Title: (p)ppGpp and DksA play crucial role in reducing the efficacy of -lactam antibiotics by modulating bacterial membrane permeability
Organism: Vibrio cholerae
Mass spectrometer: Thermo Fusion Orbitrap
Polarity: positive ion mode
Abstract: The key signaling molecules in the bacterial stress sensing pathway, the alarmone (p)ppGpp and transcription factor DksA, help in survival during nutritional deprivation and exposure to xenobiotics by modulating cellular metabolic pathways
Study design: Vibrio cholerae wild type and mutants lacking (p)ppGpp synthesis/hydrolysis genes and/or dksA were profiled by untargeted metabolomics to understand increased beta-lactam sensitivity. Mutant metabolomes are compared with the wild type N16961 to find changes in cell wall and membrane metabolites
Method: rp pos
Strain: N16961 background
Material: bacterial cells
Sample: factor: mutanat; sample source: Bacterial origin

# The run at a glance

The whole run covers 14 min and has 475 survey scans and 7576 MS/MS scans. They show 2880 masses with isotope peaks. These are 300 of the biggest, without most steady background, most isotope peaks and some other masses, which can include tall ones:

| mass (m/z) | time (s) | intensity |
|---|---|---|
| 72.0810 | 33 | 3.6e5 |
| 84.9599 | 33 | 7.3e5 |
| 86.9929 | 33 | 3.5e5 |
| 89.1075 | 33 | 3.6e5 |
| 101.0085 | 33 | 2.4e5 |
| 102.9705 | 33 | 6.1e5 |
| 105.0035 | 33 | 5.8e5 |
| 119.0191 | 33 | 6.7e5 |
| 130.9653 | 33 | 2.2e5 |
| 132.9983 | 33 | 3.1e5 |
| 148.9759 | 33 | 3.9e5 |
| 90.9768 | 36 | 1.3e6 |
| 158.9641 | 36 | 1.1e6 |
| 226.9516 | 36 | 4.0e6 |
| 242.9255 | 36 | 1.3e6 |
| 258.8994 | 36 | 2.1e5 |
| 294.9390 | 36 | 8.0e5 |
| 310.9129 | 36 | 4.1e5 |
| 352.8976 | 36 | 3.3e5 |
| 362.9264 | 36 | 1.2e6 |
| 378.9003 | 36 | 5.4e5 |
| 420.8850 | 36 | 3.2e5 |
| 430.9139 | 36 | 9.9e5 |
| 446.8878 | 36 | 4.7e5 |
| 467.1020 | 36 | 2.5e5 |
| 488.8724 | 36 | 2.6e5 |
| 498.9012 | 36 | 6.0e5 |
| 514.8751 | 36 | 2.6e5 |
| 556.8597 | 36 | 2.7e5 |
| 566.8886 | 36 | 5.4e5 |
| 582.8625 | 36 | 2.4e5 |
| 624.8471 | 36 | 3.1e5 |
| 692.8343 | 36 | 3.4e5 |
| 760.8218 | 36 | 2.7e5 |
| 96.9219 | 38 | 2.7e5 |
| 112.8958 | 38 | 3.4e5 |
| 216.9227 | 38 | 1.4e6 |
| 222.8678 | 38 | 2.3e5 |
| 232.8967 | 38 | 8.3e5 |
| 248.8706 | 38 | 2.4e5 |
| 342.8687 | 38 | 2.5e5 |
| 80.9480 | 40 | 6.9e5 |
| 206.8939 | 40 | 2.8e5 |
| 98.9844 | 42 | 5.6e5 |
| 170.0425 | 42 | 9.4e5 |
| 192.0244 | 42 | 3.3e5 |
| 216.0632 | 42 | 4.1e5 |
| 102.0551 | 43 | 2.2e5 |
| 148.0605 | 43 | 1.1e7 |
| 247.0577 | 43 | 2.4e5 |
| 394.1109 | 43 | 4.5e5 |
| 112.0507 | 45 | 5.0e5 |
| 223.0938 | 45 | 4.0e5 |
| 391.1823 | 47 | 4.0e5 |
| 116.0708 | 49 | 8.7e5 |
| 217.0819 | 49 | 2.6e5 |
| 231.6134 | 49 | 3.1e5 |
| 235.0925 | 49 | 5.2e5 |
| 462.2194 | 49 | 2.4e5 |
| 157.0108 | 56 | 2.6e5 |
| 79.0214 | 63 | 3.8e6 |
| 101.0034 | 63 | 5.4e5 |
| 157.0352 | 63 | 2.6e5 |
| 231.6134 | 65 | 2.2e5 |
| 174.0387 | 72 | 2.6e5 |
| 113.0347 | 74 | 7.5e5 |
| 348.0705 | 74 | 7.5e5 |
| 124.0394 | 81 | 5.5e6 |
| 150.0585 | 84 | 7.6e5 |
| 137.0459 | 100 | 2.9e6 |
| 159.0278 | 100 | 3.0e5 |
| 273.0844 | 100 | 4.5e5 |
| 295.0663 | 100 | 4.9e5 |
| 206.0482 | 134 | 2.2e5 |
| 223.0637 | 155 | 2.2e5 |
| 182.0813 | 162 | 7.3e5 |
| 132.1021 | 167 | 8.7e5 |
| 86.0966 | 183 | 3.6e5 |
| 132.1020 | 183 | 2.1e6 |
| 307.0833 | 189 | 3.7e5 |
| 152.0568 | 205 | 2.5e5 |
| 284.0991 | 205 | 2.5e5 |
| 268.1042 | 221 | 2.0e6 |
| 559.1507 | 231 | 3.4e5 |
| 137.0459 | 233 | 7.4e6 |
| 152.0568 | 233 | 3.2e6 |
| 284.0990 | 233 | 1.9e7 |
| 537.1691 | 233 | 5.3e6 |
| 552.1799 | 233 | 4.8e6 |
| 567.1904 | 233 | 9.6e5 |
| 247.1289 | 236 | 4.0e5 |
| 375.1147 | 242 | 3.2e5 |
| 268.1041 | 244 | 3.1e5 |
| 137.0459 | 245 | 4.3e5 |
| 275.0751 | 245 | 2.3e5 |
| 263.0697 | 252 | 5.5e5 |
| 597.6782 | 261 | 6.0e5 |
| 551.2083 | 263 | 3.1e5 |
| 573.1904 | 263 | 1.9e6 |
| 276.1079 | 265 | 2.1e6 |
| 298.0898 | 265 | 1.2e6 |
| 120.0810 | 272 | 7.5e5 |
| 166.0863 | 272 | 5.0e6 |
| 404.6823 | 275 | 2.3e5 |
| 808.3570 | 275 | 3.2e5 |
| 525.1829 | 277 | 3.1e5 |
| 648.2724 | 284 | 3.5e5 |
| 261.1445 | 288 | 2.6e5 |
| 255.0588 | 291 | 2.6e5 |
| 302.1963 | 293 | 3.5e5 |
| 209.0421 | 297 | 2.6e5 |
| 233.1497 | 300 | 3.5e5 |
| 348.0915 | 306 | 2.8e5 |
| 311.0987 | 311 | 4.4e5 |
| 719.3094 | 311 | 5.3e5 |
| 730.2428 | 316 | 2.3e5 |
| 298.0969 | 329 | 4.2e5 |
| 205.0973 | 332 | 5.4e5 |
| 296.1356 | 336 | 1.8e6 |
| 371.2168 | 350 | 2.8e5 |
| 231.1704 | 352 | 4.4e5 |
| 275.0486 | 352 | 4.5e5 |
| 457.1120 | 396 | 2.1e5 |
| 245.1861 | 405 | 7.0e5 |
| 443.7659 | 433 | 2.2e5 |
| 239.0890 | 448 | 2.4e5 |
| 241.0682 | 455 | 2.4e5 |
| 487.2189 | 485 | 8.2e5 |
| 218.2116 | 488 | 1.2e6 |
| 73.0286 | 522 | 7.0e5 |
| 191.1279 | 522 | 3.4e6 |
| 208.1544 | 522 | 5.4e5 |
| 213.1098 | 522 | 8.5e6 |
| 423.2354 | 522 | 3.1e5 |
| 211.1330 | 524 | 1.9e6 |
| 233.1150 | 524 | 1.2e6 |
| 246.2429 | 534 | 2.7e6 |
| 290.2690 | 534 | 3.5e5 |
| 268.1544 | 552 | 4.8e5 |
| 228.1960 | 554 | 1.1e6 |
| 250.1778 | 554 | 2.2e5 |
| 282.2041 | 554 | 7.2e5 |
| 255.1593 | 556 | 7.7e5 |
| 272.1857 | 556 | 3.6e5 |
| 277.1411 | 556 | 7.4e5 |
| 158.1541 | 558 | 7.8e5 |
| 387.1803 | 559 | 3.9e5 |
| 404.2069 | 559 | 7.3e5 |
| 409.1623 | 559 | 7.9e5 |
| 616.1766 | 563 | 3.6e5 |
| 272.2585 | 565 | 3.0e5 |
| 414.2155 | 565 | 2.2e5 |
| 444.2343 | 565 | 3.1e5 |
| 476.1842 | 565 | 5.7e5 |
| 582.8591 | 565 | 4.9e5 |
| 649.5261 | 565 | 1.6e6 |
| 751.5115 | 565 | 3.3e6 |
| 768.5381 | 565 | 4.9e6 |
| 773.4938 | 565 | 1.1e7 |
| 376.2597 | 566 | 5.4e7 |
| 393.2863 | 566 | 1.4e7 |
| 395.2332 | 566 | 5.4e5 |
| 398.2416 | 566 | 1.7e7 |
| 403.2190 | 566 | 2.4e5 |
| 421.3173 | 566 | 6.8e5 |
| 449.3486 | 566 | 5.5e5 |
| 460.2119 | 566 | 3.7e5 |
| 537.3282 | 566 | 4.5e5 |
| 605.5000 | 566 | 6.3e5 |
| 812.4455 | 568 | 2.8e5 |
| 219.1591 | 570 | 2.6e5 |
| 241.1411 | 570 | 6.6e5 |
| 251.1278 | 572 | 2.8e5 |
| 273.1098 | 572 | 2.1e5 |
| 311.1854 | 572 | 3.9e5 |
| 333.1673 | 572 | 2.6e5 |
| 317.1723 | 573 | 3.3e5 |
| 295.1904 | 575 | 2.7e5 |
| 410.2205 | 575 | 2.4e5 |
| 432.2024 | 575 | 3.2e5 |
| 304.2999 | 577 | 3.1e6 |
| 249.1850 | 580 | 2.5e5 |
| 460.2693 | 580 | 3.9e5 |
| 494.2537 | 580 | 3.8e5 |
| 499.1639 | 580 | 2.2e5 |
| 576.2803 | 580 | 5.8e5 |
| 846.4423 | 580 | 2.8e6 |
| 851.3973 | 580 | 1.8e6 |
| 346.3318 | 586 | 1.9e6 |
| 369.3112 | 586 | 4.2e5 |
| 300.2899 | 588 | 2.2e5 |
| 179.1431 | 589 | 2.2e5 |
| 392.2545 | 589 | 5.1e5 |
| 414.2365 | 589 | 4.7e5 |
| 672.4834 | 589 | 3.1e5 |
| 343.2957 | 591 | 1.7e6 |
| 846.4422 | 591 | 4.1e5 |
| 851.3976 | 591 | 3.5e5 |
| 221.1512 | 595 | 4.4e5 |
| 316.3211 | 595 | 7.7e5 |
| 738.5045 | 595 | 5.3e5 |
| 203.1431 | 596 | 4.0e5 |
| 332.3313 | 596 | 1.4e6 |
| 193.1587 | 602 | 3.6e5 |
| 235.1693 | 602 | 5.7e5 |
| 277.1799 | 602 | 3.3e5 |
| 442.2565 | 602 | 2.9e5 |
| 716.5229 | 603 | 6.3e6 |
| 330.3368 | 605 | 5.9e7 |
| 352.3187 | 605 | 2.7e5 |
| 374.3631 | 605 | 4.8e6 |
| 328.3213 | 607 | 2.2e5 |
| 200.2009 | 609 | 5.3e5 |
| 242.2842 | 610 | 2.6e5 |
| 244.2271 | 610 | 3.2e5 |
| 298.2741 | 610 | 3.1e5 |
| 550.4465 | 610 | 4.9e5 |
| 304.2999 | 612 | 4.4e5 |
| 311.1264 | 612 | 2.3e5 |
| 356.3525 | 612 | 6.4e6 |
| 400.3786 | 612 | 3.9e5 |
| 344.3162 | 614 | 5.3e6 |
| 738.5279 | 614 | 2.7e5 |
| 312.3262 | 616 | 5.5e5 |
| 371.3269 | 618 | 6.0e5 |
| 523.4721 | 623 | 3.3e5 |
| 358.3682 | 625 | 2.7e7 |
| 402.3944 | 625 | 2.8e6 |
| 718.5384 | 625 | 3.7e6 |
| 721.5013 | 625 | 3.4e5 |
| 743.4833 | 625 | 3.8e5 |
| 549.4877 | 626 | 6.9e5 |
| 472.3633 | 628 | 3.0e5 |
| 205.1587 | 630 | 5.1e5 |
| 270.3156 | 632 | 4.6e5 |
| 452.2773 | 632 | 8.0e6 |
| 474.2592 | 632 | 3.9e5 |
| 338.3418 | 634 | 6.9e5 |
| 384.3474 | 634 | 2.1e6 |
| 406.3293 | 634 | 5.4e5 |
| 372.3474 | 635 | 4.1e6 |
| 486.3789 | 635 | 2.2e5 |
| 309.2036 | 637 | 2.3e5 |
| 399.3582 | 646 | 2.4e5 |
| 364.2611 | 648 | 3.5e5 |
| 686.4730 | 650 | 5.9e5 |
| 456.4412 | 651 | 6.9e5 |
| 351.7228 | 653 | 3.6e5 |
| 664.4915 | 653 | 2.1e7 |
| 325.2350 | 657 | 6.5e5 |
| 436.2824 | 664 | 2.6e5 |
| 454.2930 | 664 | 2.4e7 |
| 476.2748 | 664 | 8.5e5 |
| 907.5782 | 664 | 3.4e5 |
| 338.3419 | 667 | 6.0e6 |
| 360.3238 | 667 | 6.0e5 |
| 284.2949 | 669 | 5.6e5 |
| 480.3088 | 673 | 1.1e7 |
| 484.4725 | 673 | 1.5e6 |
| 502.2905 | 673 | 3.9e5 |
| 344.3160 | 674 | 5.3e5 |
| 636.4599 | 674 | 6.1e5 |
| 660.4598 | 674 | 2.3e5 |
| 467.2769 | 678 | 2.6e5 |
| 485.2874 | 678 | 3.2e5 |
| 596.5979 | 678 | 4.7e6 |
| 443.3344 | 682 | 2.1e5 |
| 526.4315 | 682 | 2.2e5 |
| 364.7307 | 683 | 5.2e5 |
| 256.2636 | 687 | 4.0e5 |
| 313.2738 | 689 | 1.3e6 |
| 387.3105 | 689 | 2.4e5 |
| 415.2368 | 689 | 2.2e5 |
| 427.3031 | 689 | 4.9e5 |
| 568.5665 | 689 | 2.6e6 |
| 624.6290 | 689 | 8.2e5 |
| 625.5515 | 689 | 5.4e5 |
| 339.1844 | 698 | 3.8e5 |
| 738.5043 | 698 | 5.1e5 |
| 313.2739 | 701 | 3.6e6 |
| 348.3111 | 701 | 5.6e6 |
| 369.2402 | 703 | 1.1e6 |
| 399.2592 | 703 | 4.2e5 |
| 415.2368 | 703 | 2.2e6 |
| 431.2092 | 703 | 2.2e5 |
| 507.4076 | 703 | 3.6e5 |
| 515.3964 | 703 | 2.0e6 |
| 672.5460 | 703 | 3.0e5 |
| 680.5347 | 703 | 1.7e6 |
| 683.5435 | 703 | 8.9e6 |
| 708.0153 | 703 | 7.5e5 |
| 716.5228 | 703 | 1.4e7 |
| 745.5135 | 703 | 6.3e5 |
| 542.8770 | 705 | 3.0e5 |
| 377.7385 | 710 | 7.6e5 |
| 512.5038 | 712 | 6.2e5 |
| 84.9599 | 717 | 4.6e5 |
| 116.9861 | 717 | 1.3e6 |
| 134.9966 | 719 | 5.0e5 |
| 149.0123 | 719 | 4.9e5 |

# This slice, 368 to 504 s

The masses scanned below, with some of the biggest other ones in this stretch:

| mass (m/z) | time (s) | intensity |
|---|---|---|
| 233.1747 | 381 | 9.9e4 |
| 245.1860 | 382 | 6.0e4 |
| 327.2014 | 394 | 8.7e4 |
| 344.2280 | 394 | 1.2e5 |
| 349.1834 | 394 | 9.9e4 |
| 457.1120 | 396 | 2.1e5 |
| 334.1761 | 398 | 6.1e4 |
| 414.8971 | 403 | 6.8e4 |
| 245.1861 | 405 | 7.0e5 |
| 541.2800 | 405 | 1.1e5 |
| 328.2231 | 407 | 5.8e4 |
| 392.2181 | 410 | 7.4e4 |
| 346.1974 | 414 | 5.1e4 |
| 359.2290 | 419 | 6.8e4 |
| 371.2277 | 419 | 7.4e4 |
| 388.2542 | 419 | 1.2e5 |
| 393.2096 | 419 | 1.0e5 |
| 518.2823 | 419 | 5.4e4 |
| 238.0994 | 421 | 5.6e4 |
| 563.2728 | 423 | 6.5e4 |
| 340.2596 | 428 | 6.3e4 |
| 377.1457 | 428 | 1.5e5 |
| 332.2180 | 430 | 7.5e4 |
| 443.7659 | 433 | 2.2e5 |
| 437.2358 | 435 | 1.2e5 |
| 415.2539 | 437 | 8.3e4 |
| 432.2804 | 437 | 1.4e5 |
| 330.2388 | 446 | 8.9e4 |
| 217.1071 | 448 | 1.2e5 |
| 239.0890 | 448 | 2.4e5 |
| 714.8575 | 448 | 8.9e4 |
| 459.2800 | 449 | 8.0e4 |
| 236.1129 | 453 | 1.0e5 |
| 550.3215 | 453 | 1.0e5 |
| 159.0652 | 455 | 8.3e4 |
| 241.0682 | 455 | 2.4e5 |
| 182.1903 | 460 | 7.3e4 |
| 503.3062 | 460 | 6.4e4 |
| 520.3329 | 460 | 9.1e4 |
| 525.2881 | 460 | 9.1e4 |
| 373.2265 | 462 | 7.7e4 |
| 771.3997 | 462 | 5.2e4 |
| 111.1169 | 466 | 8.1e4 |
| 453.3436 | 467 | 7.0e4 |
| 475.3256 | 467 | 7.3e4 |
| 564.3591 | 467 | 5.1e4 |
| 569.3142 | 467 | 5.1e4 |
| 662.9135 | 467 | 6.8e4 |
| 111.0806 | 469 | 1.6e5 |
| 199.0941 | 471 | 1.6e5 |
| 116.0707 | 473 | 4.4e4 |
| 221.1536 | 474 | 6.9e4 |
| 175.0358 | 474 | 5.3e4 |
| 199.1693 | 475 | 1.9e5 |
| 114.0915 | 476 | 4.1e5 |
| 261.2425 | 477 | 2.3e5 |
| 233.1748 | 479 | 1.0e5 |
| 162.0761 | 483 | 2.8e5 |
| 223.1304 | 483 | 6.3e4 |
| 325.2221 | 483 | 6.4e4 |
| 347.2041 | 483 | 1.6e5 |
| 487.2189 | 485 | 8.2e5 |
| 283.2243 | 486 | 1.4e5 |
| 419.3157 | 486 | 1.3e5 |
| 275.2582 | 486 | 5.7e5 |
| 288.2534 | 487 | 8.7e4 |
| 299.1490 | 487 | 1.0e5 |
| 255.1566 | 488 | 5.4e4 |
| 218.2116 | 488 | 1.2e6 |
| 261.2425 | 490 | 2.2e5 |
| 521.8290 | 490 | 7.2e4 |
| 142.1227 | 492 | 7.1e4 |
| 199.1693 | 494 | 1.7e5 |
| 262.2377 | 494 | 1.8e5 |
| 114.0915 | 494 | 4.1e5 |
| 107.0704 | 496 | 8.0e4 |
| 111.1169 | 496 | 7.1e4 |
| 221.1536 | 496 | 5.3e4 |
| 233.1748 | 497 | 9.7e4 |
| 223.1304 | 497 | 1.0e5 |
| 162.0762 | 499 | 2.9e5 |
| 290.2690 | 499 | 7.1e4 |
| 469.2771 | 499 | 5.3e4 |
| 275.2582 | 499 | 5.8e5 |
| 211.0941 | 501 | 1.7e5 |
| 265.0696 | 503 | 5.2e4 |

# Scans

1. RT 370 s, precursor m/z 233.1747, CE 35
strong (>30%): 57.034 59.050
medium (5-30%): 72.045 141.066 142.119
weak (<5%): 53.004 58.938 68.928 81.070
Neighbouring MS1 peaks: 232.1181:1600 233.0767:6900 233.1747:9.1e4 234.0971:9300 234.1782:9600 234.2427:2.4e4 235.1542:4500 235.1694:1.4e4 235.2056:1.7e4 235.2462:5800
Ion formula C12H25O4+; adduct and structure open.
Annotated peaks: 57.034 C3H5O+; 59.050 C3H7O+; 81.070 C6H9+
Candidates, with the chance of each: C=CCOCC(C)OCC(C)OCC(C)O as [M+H]+ 0.05; Tetrapropylene glycol, CC(O)COC(C)COC(C)COC(C)CO as [M+H-H2O]+ 0.05; other 0.90

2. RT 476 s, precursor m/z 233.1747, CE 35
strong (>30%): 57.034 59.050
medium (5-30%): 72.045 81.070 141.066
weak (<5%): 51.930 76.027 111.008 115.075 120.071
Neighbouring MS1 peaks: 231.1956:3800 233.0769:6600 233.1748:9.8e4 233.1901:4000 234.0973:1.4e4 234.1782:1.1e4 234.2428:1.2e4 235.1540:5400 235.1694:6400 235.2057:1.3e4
Ion formula C12H25O4+; adduct and structure open.
Annotated peaks: 57.034 C3H5O+; 59.050 C3H7O+; 81.070 C6H9+; 115.075 C6H11O2+
Candidates, with the chance of each: C=CCOCC(C)OCC(C)OCC(C)O as [M+H]+ 0.05; Tetrapropylene glycol, CC(O)COC(C)COC(C)COC(C)CO as [M+H-H2O]+ 0.05; other 0.90

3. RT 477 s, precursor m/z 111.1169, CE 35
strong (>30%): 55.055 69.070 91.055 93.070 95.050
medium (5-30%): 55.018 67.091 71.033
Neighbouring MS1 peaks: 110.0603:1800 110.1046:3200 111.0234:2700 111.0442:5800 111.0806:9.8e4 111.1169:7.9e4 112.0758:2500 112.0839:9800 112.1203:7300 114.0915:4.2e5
Ion formula C8H15+; adduct and structure open.
Annotated peaks: 55.055 C4H7+ (C4H8 lost); 69.070 C5H9+ (C3H6 lost)

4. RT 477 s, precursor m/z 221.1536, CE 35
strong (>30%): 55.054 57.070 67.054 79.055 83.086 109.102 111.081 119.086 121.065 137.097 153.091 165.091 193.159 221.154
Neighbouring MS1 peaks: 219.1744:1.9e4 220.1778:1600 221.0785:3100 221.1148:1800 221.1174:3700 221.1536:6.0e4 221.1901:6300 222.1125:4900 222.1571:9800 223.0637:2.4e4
Ion formula C14H21O2+; adduct and structure open.
Annotated peaks: 55.054 C4H7+; 57.070 C4H9+; 67.054 C5H7+; 79.055 C6H7+; 83.086 C6H11+; 109.102 C8H13+; 111.081 C7H11O+; 119.086 C9H11+; 121.065 C8H9O+; 137.097 C9H13O+ (C5H8O lost); 153.091 C9H13O2+ (C5H8 lost); 165.091 C10H13O2+ (C4H8 lost); 193.159 C13H21O+ (CO lost); 221.154 C14H21O2+ (precursor)

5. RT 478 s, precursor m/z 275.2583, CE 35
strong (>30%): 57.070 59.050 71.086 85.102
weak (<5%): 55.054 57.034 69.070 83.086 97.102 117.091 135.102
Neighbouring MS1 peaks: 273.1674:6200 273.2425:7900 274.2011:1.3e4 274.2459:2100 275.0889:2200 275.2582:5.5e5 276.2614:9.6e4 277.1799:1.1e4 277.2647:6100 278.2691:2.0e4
Likely formula C16H34O3 ([M+H]+, ion C16H35O3+).
Annotated peaks: 57.070 C4H9+; 59.050 C3H7O+; 71.086 C5H11+; 85.102 C6H13+
Candidates for C16H34O3 [M+H]+, with the chance of each: 1-(1-decoxypropan-2-yloxy)propan-2-ol, CCCCCCCCCCOCC(C)OCC(C)O 0.11; CC(C)CCCC(C)CCOCC(C)OCC(C)O (in silico) 0.08; other 0.81

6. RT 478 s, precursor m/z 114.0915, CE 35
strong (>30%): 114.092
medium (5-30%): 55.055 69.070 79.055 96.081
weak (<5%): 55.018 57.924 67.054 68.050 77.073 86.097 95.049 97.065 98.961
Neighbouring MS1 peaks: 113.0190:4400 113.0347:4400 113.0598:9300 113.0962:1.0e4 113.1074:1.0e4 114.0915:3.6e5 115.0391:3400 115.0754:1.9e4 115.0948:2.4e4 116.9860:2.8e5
Ion formula C6H12NO+; adduct and structure open.
Annotated peaks: 55.018 C3H3O+ (C3H9N lost); 55.055 C4H7+ (C2H5NO lost); 67.054 C5H7+ (CH5NO lost); 68.050 C4H6N+ (C2H6O lost); 69.070 C5H9+ (CH3NO lost); 79.055 C6H7+ (H2O + NH3 lost); 86.097 C5H12N+ (CO lost); 96.081 C6H10N+ (H2O lost); 97.065 C6H9O+ (NH3 lost); 114.092 C6H12NO+ (precursor)

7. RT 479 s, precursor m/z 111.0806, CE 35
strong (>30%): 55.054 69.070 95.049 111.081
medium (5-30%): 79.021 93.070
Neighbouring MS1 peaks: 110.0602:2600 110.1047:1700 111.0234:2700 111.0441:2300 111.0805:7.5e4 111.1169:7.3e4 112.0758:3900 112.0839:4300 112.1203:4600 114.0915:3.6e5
Ion formula C7H11O+; adduct and structure open. May be an in-source fragment.
Annotated peaks: 55.054 C4H7+ (C3H4O lost); 69.070 C5H9+ (C2H2O lost); 93.070 C7H9+ (H2O lost); 95.049 C6H7O+ (CH4 lost); 111.081 C7H11O+ (precursor)

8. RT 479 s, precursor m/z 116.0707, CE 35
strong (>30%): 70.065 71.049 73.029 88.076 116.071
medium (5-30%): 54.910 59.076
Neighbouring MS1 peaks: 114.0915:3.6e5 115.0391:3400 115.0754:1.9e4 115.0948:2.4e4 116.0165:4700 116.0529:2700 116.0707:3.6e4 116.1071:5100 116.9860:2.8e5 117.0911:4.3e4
Ion formula C5H10NO2+; adduct and structure open.
Annotated peaks: 70.065 C4H8N+ (CH2O2 lost); 71.049 C4H7O+ (CH3NO lost); 73.029 C3H5O2+ (C2H5N lost); 88.076 C4H10NO+ (CO lost); 116.071 C5H10NO2+ (precursor)

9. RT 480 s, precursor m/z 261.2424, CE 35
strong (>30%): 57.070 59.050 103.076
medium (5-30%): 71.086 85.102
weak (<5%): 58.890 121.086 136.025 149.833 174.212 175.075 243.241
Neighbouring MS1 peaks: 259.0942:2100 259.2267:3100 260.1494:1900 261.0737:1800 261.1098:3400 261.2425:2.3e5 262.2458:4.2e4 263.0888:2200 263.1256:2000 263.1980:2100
Likely formula C15H32O3 ([M+H]+, ion C15H33O3+).
Annotated peaks: 57.070 C4H9+; 59.050 C3H7O+; 71.086 C5H11+; 85.102 C6H13+; 103.076 C5H11O2+
Candidates for C15H32O3 [M+H]+, with the chance of each: 1-[2-(2-methoxyethoxy)ethoxy]decane, CCCCCCCCCCOCCOCCOC 0.45; other 0.55

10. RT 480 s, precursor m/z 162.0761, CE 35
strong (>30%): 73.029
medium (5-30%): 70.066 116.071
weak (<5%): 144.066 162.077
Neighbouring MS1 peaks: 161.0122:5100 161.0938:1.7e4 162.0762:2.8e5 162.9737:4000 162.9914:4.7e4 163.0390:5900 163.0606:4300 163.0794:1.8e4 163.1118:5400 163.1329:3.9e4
Ion formula C6H12NO4+; adduct and structure open.
Annotated peaks: 70.066 C4H8N+ (C2H4O4 lost); 73.029 C3H5O2+ (C3H7NO2 lost); 116.071 C5H10NO2+ (CH2O2 lost); 162.077 C6H12NO4+ (precursor)

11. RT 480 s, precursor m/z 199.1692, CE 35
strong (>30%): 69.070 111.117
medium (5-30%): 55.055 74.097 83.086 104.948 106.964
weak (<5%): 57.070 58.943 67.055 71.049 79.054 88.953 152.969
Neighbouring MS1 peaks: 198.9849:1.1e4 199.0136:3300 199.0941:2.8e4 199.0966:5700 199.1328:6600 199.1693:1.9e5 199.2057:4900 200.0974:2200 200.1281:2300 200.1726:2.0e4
Ion formula C12H23O2+; adduct and structure open.
Annotated peaks: 55.055 C4H7+; 57.070 C4H9+; 69.070 C5H9+; 71.049 C4H7O+; 83.086 C6H11+; 111.117 C8H15+ (C4H8O2 lost)

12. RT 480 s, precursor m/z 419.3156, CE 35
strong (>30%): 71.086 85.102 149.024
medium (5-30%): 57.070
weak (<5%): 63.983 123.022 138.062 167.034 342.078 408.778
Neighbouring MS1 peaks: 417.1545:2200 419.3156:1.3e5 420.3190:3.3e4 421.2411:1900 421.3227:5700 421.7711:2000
Ion C26H43O4+; neutral C26H42O4, RDBE 6; structure open.
Annotated peaks: 57.070 C4H9+; 71.086 C5H11+; 85.102 C6H13+; 149.024 C8H5O3+

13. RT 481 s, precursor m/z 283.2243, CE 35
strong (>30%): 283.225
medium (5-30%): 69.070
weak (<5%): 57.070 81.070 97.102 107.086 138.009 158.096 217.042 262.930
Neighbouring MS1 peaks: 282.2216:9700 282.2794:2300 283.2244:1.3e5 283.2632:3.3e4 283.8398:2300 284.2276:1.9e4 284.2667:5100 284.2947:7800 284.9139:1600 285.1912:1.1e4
Likely formula C15H32O3 ([M+Na]+, ion C15H32NaO3+). Another ion of the same compound would help confirm this.
Annotated peaks: 57.070 C4H9+; 69.070 C5H9+; 81.070 C6H9+; 97.102 C7H13+; 107.086 C8H11+; 283.225 C15H32NaO3+ (precursor)

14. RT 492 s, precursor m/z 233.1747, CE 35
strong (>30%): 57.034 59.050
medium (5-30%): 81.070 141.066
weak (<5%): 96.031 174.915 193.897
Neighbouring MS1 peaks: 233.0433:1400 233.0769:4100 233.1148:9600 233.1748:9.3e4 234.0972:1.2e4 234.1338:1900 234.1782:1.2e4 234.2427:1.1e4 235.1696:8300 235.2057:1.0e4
Ion formula C12H25O4+; adduct and structure open.
Annotated peaks: 57.034 C3H5O+; 59.050 C3H7O+; 81.070 C6H9+
Candidates, with the chance of each: C=CCOCC(C)OCC(C)OCC(C)O as [M+H]+ 0.05; Tetrapropylene glycol, CC(O)COC(C)COC(C)COC(C)CO as [M+H-H2O]+ 0.05; other 0.90

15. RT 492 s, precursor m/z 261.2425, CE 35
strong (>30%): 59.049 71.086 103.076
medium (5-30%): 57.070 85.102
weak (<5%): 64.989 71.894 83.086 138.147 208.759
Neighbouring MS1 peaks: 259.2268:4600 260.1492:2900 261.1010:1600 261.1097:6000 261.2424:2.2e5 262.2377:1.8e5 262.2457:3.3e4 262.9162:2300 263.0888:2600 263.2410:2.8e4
Likely formula C15H32O3 ([M+H]+, ion C15H33O3+).
Annotated peaks: 57.070 C4H9+; 59.049 C3H7O+; 71.086 C5H11+; 85.102 C6H13+; 103.076 C5H11O2+
Candidates for C15H32O3 [M+H]+, with the chance of each: 1-[2-(2-methoxyethoxy)ethoxy]decane, CCCCCCCCCCOCCOCCOC 0.45; other 0.55

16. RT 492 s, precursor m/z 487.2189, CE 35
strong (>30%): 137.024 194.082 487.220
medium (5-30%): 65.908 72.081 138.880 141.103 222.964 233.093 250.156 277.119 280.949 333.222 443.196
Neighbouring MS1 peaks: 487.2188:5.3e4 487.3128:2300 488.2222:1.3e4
Likely formula C24H30N4O7 ([M+H]+, ion C24H31N4O7+).
Annotated peaks: 72.081 C4H10N+; 137.024 C7H5O3+; 141.103 C7H13N2O+; 194.082 C10H12NO3+; 233.093 C12H13N2O3+; 250.156 C13H20N3O2+; 277.119 C14H17N2O4+; 487.220 C24H31N4O7+ (precursor)
Candidates, with the chance of each: CC1OC(c2cccc(O)c2O)=NC1C(=O)NCCCNCCCNC(=O)c1cccc(O)c1O as [M+H]+ (in silico) 0.19; CC(O)C(NC(=O)c1cccc(O)c1O)C(=O)NCCCNCCCNC(=O)c1cccc(O)c1O as [M+H-H2O]+ 0.06; other 0.75

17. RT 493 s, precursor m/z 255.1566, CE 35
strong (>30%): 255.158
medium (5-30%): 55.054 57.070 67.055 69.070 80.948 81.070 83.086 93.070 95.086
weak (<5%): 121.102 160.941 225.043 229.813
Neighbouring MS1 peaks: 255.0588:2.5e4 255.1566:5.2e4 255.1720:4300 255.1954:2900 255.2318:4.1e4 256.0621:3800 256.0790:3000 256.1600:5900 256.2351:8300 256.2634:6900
Ion formula C12H24NaO4+; adduct and structure open. Another ion of the same compound would help confirm this.
Annotated peaks: 55.054 C4H7+; 57.070 C4H9+; 67.055 C5H7+; 69.070 C5H9+; 81.070 C6H9+; 83.086 C6H11+; 93.070 C7H9+; 95.086 C7H11+; 121.102 C9H13+; 255.158 C12H24NaO4+ (precursor)

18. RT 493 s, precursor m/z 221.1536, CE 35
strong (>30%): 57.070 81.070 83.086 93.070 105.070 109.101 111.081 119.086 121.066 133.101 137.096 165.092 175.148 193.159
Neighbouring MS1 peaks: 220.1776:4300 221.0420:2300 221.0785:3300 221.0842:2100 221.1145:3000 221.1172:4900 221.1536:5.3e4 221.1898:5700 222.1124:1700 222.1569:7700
Ion formula C14H21O2+; adduct and structure open.
Annotated peaks: 57.070 C4H9+; 81.070 C6H9+; 83.086 C6H11+; 93.070 C7H9+; 105.070 C8H9+; 109.101 C8H13+; 111.081 C7H11O+; 119.086 C9H11+; 121.066 C8H9O+; 133.101 C10H13+ (C4H8O2 lost); 137.096 C9H13O+ (C5H8O lost); 165.092 C10H13O2+ (C4H8 lost); 175.148 C13H19+ (CH2O2 lost); 193.159 C13H21O+ (CO lost)

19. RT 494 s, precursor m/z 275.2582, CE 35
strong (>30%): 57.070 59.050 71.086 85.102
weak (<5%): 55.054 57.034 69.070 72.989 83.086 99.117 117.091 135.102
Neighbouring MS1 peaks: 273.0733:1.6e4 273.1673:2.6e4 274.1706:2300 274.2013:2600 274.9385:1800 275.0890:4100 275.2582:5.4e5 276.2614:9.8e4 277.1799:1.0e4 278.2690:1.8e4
Likely formula C16H34O3 ([M+H]+, ion C16H35O3+).
Annotated peaks: 57.070 C4H9+; 59.050 C3H7O+; 71.086 C5H11+; 85.102 C6H13+
Candidates for C16H34O3 [M+H]+, with the chance of each: 1-(1-decoxypropan-2-yloxy)propan-2-ol, CCCCCCCCCCOCC(C)OCC(C)O 0.11; CC(C)CCCC(C)CCOCC(C)OCC(C)O (in silico) 0.08; other 0.81

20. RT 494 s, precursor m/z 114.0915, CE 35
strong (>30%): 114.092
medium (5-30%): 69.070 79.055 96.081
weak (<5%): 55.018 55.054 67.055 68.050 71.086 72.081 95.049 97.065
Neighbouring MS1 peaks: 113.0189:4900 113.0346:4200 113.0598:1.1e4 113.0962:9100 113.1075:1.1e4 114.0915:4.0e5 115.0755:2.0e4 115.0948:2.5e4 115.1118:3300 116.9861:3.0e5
Ion formula C6H12NO+; adduct and structure open.
Annotated peaks: 55.018 C3H3O+ (C3H9N lost); 55.054 C4H7+ (C2H5NO lost); 67.055 C5H7+ (CH5NO lost); 68.050 C4H6N+ (C2H6O lost); 69.070 C5H9+ (CH3NO lost); 71.086 C5H11+ (HNCO lost); 72.081 C4H10N+ (C2H2O lost); 79.055 C6H7+ (H2O + NH3 lost); 96.081 C6H10N+ (H2O lost); 97.065 C6H9O+ (NH3 lost); 114.092 C6H12NO+ (precursor)

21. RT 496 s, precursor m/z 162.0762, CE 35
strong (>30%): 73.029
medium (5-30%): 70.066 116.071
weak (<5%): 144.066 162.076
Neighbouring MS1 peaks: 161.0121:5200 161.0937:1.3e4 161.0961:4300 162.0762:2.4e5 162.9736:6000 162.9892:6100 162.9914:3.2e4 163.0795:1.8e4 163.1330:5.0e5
Ion formula C6H12NO4+; adduct and structure open.
Annotated peaks: 70.066 C4H8N+ (C2H4O4 lost); 73.029 C3H5O2+ (C3H7NO2 lost); 116.071 C5H10NO2+ (CH2O2 lost); 162.076 C6H12NO4+ (precursor)

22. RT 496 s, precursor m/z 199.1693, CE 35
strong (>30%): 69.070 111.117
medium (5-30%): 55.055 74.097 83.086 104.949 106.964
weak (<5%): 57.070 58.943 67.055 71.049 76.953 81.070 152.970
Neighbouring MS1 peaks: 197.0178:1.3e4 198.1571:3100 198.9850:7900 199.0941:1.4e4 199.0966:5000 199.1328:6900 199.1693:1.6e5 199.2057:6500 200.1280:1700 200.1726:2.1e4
Ion formula C12H23O2+; adduct and structure open.
Annotated peaks: 55.055 C4H7+; 69.070 C5H9+; 71.049 C4H7O+; 83.086 C6H11+; 111.117 C8H15+ (C4H8O2 lost)

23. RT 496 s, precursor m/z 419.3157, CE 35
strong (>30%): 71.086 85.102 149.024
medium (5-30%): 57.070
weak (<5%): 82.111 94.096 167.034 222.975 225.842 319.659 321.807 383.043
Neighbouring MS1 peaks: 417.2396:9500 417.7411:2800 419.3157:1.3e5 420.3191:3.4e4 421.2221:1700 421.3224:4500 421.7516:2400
C26H43O4+ fits the precursor's mass; [M+H]+ of C26H42O4. Structure not assigned.
Annotated peaks: 57.070 C4H9+; 71.086 C5H11+; 85.102 C6H13+; 149.024 C8H5O3+; 167.034 C8H7O4+

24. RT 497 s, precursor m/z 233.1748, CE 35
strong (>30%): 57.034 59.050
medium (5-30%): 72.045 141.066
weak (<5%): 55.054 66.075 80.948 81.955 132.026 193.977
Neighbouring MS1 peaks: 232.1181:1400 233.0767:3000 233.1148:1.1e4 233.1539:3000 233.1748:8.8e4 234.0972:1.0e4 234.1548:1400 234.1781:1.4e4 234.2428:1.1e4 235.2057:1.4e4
Ion formula C12H25O4+; adduct and structure open.
Annotated peaks: 55.054 C4H7+; 57.034 C3H5O+; 59.050 C3H7O+
Candidates, with the chance of each: C=CCOCC(C)OCC(C)OCC(C)O as [M+H]+ 0.05; Tetrapropylene glycol, CC(O)COC(C)COC(C)COC(C)CO as [M+H-H2O]+ 0.05; other 0.90

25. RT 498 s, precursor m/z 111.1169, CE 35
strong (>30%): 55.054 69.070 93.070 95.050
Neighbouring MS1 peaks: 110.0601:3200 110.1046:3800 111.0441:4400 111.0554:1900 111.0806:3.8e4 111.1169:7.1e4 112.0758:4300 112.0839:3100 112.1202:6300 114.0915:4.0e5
Ion formula C8H15+; adduct and structure open.
Annotated peaks: 55.054 C4H7+ (C4H8 lost); 69.070 C5H9+ (C3H6 lost)

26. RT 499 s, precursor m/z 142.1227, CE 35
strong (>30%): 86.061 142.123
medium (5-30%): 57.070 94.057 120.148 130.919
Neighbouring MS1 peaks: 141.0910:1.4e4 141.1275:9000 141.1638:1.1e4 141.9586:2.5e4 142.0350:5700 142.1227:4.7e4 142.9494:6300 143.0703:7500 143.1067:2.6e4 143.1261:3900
Ion formula C8H16NO+; adduct and structure open.
Annotated peaks: 57.070 C4H9+ (C4H7NO lost); 86.061 C4H8NO+ (C4H8 lost); 142.123 C8H16NO+ (precursor)

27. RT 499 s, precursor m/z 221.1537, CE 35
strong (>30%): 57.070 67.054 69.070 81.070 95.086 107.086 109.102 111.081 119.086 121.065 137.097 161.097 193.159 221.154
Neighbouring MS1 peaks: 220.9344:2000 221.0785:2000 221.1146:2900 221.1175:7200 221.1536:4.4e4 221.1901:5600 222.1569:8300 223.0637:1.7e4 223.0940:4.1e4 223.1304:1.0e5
Ion formula C14H21O2+; adduct and structure open.
Annotated peaks: 57.070 C4H9+; 67.054 C5H7+; 69.070 C5H9+; 81.070 C6H9+; 95.086 C7H11+; 107.086 C8H11+; 109.102 C8H13+; 111.081 C7H11O+; 119.086 C9H11+; 121.065 C8H9O+; 137.097 C9H13O+ (C5H8O lost); 161.097 C11H13O+ (C3H8O lost); 193.159 C13H21O+ (CO lost); 221.154 C14H21O2+ (precursor)

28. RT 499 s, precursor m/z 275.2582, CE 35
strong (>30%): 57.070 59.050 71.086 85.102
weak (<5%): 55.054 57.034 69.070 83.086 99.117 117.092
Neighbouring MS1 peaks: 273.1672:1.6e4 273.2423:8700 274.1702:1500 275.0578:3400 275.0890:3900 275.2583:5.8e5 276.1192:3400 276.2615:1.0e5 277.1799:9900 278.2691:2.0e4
Likely formula C16H34O3 ([M+H]+, ion C16H35O3+).
Annotated peaks: 57.070 C4H9+; 59.050 C3H7O+; 71.086 C5H11+; 85.102 C6H13+; 117.092 C6H13O2+
Candidates for C16H34O3 [M+H]+, with the chance of each: 1-(1-decoxypropan-2-yloxy)propan-2-ol, CCCCCCCCCCOCC(C)OCC(C)O 0.11; CC(C)CCCC(C)CCOCC(C)OCC(C)O (in silico) 0.08; other 0.81

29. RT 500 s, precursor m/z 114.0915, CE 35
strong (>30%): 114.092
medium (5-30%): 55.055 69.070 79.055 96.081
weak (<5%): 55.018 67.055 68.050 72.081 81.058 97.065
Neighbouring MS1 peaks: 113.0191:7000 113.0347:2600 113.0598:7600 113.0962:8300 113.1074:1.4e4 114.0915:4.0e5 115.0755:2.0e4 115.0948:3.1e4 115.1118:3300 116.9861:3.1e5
Ion formula C6H12NO+; adduct and structure open.
Annotated peaks: 55.018 C3H3O+ (C3H9N lost); 55.055 C4H7+ (C2H5NO lost); 67.055 C5H7+ (CH5NO lost); 68.050 C4H6N+ (C2H6O lost); 69.070 C5H9+ (CH3NO lost); 72.081 C4H10N+ (C2H2O lost); 79.055 C6H7+ (H2O + NH3 lost); 96.081 C6H10N+ (H2O lost); 97.065 C6H9O+ (NH3 lost); 114.092 C6H12NO+ (precursor)

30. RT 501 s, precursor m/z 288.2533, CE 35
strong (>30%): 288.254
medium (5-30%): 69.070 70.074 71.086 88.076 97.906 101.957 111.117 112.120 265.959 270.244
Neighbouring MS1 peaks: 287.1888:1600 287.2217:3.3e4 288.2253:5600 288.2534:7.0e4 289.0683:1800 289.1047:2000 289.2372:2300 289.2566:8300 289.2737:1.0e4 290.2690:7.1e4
Ion formula C16H34NO3+; adduct and structure open.
Annotated peaks: 69.070 C5H9+; 71.086 C5H11+; 88.076 C4H10NO+; 111.117 C8H15+; 270.244 C16H32NO2+ (H2O lost); 288.254 C16H34NO3+ (precursor)
Candidates for C16H33NO3 [M+H]+, with the chance of each: Lauryl diethanolamide, CCCCCCCCCCCC(=O)N(CCO)CCO 0.09; CCCC(CCCC1COCCN1CCO)CC(C)O (in silico) 0.04; other 0.87

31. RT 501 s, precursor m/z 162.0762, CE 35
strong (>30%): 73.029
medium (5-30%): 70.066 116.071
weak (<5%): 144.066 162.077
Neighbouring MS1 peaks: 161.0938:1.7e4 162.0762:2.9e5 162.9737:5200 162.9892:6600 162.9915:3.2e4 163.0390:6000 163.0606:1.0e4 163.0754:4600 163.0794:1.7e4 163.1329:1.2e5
Ion formula C6H12NO4+; adduct and structure open.
Annotated peaks: 70.066 C4H8N+ (C2H4O4 lost); 73.029 C3H5O2+ (C3H7NO2 lost); 116.071 C5H10NO2+ (CH2O2 lost); 162.077 C6H12NO4+ (precursor)

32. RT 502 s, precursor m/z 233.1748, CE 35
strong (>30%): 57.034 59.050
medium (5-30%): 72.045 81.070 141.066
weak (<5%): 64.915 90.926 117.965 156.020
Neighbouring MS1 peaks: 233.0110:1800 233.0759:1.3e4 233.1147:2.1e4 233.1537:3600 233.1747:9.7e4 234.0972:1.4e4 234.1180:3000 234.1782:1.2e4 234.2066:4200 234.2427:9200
Ion formula C12H25O4+; adduct and structure open.
Annotated peaks: 57.034 C3H5O+; 59.050 C3H7O+; 81.070 C6H9+
Candidates, with the chance of each: C=CCOCC(C)OCC(C)OCC(C)O as [M+H]+ 0.05; Tetrapropylene glycol, CC(O)COC(C)COC(C)COC(C)CO as [M+H-H2O]+ 0.05; other 0.90

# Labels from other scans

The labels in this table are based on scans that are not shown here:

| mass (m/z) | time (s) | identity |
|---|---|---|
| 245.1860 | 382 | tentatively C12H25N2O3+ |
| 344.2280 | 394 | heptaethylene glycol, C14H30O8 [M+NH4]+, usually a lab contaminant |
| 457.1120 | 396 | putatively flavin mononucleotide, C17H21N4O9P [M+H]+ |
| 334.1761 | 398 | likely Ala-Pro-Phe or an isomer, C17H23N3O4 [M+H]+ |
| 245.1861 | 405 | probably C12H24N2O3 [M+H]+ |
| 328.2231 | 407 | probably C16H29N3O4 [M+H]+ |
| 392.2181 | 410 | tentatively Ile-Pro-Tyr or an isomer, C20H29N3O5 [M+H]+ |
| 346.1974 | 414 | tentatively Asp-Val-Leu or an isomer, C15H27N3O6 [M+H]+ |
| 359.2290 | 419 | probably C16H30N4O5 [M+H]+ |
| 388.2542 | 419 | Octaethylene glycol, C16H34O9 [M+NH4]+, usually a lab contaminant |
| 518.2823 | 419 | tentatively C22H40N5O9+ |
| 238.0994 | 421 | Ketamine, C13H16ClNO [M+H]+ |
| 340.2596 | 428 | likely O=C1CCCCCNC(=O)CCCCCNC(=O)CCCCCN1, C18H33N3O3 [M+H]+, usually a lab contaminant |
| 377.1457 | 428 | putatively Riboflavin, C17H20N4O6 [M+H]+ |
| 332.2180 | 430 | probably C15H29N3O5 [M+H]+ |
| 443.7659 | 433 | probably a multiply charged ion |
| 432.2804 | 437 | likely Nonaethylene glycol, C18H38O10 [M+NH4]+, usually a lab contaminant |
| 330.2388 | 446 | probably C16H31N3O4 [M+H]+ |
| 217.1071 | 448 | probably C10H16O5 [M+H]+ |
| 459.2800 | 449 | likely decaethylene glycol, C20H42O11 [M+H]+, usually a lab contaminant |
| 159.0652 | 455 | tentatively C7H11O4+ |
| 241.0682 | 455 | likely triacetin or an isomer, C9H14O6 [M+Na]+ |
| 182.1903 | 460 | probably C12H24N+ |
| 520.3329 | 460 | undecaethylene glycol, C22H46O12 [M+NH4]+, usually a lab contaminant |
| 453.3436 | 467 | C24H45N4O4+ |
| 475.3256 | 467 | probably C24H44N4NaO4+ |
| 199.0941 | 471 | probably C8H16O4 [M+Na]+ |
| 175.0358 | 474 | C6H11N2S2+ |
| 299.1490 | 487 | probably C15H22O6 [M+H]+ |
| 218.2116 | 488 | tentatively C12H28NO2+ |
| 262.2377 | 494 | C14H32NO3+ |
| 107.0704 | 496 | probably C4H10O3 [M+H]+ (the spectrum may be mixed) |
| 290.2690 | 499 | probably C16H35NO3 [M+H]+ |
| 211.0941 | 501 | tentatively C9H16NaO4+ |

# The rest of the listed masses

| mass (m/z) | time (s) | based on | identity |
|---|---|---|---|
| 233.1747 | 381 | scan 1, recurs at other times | C12H25O4+ (perhaps background, or a peak's tail) |
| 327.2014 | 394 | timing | probably [M+H]+ of the molecule that gives 344.2280 (heptaethylene glycol), usually a lab contaminant |
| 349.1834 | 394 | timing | probably [M+Na]+ of the molecule that gives 344.2280 (heptaethylene glycol), usually a lab contaminant |
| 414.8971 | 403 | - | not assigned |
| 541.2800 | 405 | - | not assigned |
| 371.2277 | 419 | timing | probably [M+H]+ of the molecule that gives 388.2542 (Octaethylene glycol), usually a lab contaminant |
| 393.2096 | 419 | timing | probably [M+Na]+ of the molecule that gives 388.2542 (Octaethylene glycol), usually a lab contaminant |
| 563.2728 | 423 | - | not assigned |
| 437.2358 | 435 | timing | probably [M+Na]+ of the molecule that gives 432.2804 (likely Nonaethylene glycol), usually a lab contaminant |
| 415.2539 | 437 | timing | probably [M+H]+ of the molecule that gives 432.2804 (likely Nonaethylene glycol), usually a lab contaminant |
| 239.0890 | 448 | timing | probably [M+Na]+ of the molecule that gives 217.1071 (C10H16O5) |
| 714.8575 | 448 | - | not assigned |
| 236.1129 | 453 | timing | probably [M+NH4]+ of the molecule that gives 241.0682 (likely triacetin or an isomer) |
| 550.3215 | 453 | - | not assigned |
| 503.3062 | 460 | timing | probably [M+H]+ of the molecule that gives 520.3329 (undecaethylene glycol), usually a lab contaminant |
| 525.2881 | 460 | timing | probably [M+Na]+ of the molecule that gives 520.3329 (undecaethylene glycol), usually a lab contaminant |
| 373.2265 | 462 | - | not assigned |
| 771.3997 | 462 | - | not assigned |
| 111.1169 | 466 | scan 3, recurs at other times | C8H15+ (perhaps background, or a peak's tail) |
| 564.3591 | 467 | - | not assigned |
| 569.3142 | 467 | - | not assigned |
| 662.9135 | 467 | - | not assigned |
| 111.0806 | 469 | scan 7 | C7H11O+ |
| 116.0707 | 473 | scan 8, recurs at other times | C5H10NO2+ (perhaps background, or a peak's tail) |
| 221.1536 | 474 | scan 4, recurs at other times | C14H21O2+ (perhaps background, or a peak's tail) |
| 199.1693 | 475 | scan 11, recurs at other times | C12H23O2+ (perhaps background, or a peak's tail) |
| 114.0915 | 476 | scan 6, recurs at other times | C6H12NO+ (perhaps background, or a peak's tail) |
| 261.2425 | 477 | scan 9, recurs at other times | probably C15H32O3 [M+H]+ (perhaps background, or a peak's tail) |
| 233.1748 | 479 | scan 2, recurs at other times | C12H25O4+ (perhaps background, or a peak's tail) |
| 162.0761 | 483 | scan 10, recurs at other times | C6H12NO4+ (perhaps background, or a peak's tail) |
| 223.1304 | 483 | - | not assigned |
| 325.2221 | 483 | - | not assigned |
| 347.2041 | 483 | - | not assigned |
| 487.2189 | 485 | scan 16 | probably C24H30N4O7 [M+H]+ |
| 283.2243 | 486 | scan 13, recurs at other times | probably C15H32O3 [M+Na]+ (perhaps background, or a peak's tail) |
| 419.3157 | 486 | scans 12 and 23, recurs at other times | probably C26H42O4 [M+H]+ (perhaps background, or a peak's tail) |
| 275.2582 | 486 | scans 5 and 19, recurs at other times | probably C16H34O3 [M+H]+ (perhaps background, or a peak's tail) |
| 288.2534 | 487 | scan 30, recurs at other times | C16H34NO3+ (perhaps background, or a peak's tail) |
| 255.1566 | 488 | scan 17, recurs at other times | probably C12H24NaO4+ (perhaps background, or a peak's tail) |
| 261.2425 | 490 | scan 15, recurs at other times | probably C15H32O3 [M+H]+ (perhaps background, or a peak's tail) |
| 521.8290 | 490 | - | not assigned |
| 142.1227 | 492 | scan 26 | C8H16NO+ |
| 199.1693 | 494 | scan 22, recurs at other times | C12H23O2+ (perhaps background, or a peak's tail) |
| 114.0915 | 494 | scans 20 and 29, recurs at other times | C6H12NO+ (perhaps background, or a peak's tail) |
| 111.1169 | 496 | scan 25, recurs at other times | C8H15+ (perhaps background, or a peak's tail) |
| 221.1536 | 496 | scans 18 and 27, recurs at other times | C14H21O2+ (perhaps background, or a peak's tail) |
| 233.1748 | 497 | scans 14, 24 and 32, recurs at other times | C12H25O4+ (perhaps background, or a peak's tail) |
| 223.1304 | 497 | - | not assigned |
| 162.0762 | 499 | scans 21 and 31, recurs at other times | C6H12NO4+ (perhaps background, or a peak's tail) |
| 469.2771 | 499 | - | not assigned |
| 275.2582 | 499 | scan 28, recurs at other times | probably C16H34O3 [M+H]+ (perhaps background, or a peak's tail) |
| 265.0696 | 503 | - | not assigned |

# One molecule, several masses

- At 394 s, 3 masses probably come from one molecule, heptaethylene glycol (C14H30O8), usually a lab contaminant: 344.2280 [M+NH4]+, 327.2014 [M+H]+ and 349.1834 [M+Na]+.
- At 419 s, 3 masses probably come from one molecule, Octaethylene glycol (C16H34O9), usually a lab contaminant: 388.2542 [M+NH4]+, 371.2277 [M+H]+ and 393.2096 [M+Na]+.
- At 437 s, 3 masses probably come from one molecule, likely Nonaethylene glycol (C18H38O10), usually a lab contaminant: 432.2804 [M+NH4]+, 415.2539 [M+H]+ and 437.2358 [M+Na]+.
- At 448 s, 2 masses probably come from one molecule, C10H16O5: 217.1071 [M+H]+ and 239.0890 [M+Na]+.
- At 455 s, 2 masses probably come from one molecule, likely triacetin or an isomer (C9H14O6): 241.0682 [M+Na]+ and 236.1129 [M+NH4]+.
- At 460 s, 3 masses probably come from one molecule, undecaethylene glycol (C22H46O12), usually a lab contaminant: 520.3329 [M+NH4]+, 503.3062 [M+H]+ and 525.2881 [M+Na]+.